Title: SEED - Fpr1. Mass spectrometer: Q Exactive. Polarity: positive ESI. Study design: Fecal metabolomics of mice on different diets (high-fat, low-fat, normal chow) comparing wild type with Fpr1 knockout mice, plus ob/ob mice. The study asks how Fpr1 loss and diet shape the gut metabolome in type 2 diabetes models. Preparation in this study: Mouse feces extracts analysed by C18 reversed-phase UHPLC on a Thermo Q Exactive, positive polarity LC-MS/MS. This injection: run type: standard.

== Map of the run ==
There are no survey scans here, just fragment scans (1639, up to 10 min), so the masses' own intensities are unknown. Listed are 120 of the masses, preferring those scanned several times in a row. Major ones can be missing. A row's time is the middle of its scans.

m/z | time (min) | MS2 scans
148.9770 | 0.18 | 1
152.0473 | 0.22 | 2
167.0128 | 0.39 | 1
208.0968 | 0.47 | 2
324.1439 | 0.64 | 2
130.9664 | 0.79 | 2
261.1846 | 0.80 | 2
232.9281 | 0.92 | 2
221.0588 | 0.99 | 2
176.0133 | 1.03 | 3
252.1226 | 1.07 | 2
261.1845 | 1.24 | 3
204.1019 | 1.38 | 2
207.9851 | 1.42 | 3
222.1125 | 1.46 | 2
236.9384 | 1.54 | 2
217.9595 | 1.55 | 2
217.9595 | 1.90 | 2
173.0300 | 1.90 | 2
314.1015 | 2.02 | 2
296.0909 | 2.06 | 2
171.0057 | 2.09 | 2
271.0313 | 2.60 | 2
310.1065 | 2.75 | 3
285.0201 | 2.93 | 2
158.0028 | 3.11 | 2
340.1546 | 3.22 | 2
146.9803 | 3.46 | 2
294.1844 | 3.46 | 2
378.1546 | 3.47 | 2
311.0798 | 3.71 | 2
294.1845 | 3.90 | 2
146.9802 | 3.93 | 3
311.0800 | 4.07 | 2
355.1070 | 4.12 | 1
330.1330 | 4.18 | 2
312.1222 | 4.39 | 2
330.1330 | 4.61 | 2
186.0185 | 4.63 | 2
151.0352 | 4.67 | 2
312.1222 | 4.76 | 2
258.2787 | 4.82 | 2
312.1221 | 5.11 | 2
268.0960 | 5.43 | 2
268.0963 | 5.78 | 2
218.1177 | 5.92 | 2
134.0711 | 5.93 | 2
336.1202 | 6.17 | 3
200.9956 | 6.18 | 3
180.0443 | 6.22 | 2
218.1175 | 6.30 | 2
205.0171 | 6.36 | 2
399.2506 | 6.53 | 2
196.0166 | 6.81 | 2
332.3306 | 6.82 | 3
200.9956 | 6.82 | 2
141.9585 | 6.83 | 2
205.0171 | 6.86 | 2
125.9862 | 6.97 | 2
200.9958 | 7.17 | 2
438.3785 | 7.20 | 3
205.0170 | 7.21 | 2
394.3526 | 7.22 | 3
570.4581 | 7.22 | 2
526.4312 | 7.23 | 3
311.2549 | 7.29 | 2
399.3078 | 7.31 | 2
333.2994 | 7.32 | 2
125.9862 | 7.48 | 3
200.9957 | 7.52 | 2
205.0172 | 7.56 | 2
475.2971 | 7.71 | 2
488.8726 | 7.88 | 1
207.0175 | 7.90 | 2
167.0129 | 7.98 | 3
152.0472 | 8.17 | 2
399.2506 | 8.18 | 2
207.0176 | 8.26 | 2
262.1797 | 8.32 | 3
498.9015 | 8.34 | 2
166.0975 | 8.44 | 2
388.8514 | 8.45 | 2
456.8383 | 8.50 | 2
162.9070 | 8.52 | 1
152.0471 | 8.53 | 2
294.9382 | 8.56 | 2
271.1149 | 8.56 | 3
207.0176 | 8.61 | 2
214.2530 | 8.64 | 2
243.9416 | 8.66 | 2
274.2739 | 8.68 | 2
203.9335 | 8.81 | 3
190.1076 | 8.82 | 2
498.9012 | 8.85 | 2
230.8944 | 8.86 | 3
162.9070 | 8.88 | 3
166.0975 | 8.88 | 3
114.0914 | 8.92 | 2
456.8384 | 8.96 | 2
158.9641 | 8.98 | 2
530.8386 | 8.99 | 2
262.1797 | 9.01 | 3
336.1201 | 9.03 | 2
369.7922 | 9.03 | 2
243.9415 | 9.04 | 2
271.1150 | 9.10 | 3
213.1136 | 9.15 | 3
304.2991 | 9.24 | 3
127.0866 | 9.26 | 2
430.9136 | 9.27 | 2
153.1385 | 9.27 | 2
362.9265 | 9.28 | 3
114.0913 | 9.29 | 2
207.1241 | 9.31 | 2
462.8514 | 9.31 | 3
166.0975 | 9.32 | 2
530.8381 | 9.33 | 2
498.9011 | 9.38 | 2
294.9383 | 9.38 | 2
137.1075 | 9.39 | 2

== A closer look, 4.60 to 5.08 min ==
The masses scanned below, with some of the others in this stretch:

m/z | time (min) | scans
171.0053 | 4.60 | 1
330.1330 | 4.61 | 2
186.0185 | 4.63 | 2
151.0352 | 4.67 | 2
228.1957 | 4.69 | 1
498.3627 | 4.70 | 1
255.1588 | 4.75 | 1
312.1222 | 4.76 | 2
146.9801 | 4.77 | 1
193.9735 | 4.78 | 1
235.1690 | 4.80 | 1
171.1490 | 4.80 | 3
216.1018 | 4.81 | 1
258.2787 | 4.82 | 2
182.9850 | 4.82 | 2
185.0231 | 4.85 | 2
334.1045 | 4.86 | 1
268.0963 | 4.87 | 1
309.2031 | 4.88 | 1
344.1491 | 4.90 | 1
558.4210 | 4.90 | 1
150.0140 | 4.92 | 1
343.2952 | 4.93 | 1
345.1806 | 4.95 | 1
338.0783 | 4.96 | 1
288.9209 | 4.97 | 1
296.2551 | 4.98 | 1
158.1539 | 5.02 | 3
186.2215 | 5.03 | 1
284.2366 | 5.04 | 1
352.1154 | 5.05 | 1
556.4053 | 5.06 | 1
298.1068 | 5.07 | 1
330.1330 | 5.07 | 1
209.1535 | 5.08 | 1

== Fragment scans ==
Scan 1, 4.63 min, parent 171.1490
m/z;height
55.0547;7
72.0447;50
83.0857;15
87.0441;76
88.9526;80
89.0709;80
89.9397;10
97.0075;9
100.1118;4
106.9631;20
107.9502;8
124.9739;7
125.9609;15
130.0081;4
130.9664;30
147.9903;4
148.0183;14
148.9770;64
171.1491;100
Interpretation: C9H19N2O+; most likely C9H18N2O as [M+H]+. No structure assigned. Some main peaks are unassigned, so the spectrum may be mixed.

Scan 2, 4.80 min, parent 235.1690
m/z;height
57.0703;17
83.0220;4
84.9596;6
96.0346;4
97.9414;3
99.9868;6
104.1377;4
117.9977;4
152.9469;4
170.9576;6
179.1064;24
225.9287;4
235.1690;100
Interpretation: The ion is C15H23O2+. This scan alone may not settle the call.

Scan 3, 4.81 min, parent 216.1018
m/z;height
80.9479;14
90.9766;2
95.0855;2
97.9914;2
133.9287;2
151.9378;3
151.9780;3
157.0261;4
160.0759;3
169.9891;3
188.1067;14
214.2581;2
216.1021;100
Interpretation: Ion formula probably C13H14NO2+. This scan alone may not settle the call.

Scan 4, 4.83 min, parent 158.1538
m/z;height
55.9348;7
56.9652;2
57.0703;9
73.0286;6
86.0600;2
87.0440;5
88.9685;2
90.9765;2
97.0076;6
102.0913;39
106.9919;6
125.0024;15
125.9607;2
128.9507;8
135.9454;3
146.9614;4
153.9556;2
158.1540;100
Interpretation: C9H20NO+; most likely C9H19NO as [M+H]+. No structure assigned.

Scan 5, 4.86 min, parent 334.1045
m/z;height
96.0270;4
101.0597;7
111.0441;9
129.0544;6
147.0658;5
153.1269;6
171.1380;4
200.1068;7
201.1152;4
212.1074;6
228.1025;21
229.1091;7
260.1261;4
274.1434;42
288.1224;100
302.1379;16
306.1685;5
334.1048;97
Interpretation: Likely metal adduct ion. Confidence 0.57.

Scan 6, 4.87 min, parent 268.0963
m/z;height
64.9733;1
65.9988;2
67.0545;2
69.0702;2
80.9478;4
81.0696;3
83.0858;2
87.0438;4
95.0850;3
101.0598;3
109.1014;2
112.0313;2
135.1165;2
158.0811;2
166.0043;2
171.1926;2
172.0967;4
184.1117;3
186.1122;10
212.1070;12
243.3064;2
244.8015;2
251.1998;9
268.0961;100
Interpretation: The ion is C16H14NO3+. This scan alone may not settle the call.

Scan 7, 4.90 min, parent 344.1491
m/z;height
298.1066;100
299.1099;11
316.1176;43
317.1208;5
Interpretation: C19H22NO5+; most likely C19H21NO5 as [M+H]+. No structure assigned. Confidence 0.85.
Assigned peaks: 298.1066 C17H16NO4+ (C2H6O lost); 316.1176 C17H18NO5+ (C2H4 lost)

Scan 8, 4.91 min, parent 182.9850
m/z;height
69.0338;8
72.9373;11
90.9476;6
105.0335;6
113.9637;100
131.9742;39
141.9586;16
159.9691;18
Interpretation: Likely inorganic or metal-containing ion. Confidence 0.80.

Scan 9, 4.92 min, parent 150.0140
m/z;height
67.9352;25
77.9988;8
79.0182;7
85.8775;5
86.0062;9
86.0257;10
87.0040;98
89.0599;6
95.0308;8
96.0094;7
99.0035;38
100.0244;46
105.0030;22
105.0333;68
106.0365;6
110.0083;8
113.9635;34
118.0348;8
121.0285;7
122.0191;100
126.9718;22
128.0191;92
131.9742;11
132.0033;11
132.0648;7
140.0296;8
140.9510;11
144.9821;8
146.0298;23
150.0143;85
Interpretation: Reads as magnesium adduct ion (MgC4H7O3Na+). Confidence 0.51.

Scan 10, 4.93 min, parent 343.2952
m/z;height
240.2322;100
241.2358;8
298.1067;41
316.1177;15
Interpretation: The ion is C19H39N2O3+. Confidence 0.98. Likely class: Carboxylic acids and derivatives. This scan alone may not settle the call.
Assigned peaks: 240.2322 C15H30NO+ (C4H9NO2 lost)

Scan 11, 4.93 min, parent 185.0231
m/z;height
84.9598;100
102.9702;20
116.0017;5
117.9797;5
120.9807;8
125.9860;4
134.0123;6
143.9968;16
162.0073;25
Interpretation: Reads as calcium adduct ion (CaC5H9N2O3+). Confidence 0.93.

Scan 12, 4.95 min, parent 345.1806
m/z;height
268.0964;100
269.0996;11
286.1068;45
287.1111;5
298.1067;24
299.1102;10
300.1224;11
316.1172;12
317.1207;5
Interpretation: Ion formula probably C19H25N2O4+. Confidence 0.86.
Assigned peaks: 268.0964 C16H14NO3+; 286.1068 C16H16NO4+ (C3H9N lost); 300.1224 C17H18NO4+ (C2H7N lost)
Ranked candidates for C19H21NO4 [M+NH4]+: CC(C)OC(=O)c1cc2cc3c4c(c2oc1=O)CCCN4CCC3: 0.43; something else: 0.57

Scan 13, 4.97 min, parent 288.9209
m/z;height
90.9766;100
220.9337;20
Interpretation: Likely inorganic or metal-containing ion. Confidence 0.80.

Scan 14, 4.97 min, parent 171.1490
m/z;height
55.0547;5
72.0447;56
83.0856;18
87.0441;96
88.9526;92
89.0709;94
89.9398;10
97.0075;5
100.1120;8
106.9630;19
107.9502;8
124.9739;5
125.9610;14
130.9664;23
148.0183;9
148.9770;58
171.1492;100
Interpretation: C9H19N2O+; most likely C9H18N2O as [M+H]+. No structure assigned. Some main peaks are unassigned, so the spectrum may be mixed.

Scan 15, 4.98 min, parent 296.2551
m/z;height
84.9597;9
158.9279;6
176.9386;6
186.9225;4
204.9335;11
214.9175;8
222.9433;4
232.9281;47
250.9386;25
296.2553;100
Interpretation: Likely inorganic or metal-containing ion. Confidence 0.80.

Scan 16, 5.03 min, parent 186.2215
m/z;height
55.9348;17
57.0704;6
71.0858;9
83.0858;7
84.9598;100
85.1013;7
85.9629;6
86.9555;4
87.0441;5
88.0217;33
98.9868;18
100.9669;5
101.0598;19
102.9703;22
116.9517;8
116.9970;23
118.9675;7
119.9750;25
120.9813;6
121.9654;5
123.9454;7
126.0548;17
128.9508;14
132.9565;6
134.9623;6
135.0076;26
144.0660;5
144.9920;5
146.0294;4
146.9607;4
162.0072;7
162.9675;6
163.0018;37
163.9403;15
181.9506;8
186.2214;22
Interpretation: The ion is C12H28N+. This scan alone may not settle the call. Some main peaks are unassigned, so the spectrum may be mixed.

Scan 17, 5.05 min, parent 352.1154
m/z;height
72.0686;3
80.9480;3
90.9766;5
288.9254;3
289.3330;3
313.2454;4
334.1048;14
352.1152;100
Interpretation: The ion is C18H19NNaO5+. This ion alone may not settle the call.

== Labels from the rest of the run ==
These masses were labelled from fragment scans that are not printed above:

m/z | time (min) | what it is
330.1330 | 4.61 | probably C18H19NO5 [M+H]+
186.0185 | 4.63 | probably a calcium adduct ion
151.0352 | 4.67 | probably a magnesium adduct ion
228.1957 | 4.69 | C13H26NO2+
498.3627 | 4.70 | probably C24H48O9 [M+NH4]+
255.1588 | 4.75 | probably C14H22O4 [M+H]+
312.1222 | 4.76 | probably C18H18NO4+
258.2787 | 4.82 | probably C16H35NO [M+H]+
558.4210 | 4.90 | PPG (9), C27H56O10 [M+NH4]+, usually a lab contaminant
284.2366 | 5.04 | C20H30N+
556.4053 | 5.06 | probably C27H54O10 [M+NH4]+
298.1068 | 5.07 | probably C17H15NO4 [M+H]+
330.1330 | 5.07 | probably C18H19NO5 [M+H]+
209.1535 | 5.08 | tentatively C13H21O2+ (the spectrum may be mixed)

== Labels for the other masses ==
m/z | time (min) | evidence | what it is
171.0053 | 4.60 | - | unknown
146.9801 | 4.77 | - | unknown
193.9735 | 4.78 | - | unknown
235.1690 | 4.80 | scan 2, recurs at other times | probably C15H23O2+ (perhaps background, or a peak's tail)
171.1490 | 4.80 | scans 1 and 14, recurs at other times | probably C9H18N2O [M+H]+ (the spectrum may be mixed) (perhaps background, or a peak's tail)
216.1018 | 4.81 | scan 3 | tentatively C13H14NO2+
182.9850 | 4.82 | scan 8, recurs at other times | probably an inorganic or metal-containing ion (perhaps background, or a peak's tail)
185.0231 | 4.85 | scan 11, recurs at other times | probably a calcium adduct ion (perhaps background, or a peak's tail)
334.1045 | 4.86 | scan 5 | probably a metal adduct ion
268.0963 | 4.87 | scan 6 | probably C16H14NO3+
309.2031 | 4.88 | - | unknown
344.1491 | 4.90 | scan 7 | probably C19H21NO5 [M+H]+
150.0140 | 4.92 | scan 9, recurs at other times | probably a magnesium adduct ion (perhaps background, or a peak's tail)
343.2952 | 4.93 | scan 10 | probably C19H39N2O3+
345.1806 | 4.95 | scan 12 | tentatively C19H25N2O4+
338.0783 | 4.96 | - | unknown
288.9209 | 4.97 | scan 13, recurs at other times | probably an inorganic or metal-containing ion (perhaps background, or a peak's tail)
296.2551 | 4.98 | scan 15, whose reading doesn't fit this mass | unknown
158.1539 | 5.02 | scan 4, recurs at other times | probably C9H19NO [M+H]+ (perhaps background, or a peak's tail)
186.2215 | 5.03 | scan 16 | probably C12H28N+ (the spectrum may be mixed)
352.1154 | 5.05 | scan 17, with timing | probably [M+Na]+ of the molecule that gives 330.1330 (C18H19NO5)

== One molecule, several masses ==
- At 5.07 min, 2 masses probably come from one molecule, C18H19NO5: 330.1330 [M+H]+ and 352.1154 [M+Na]+.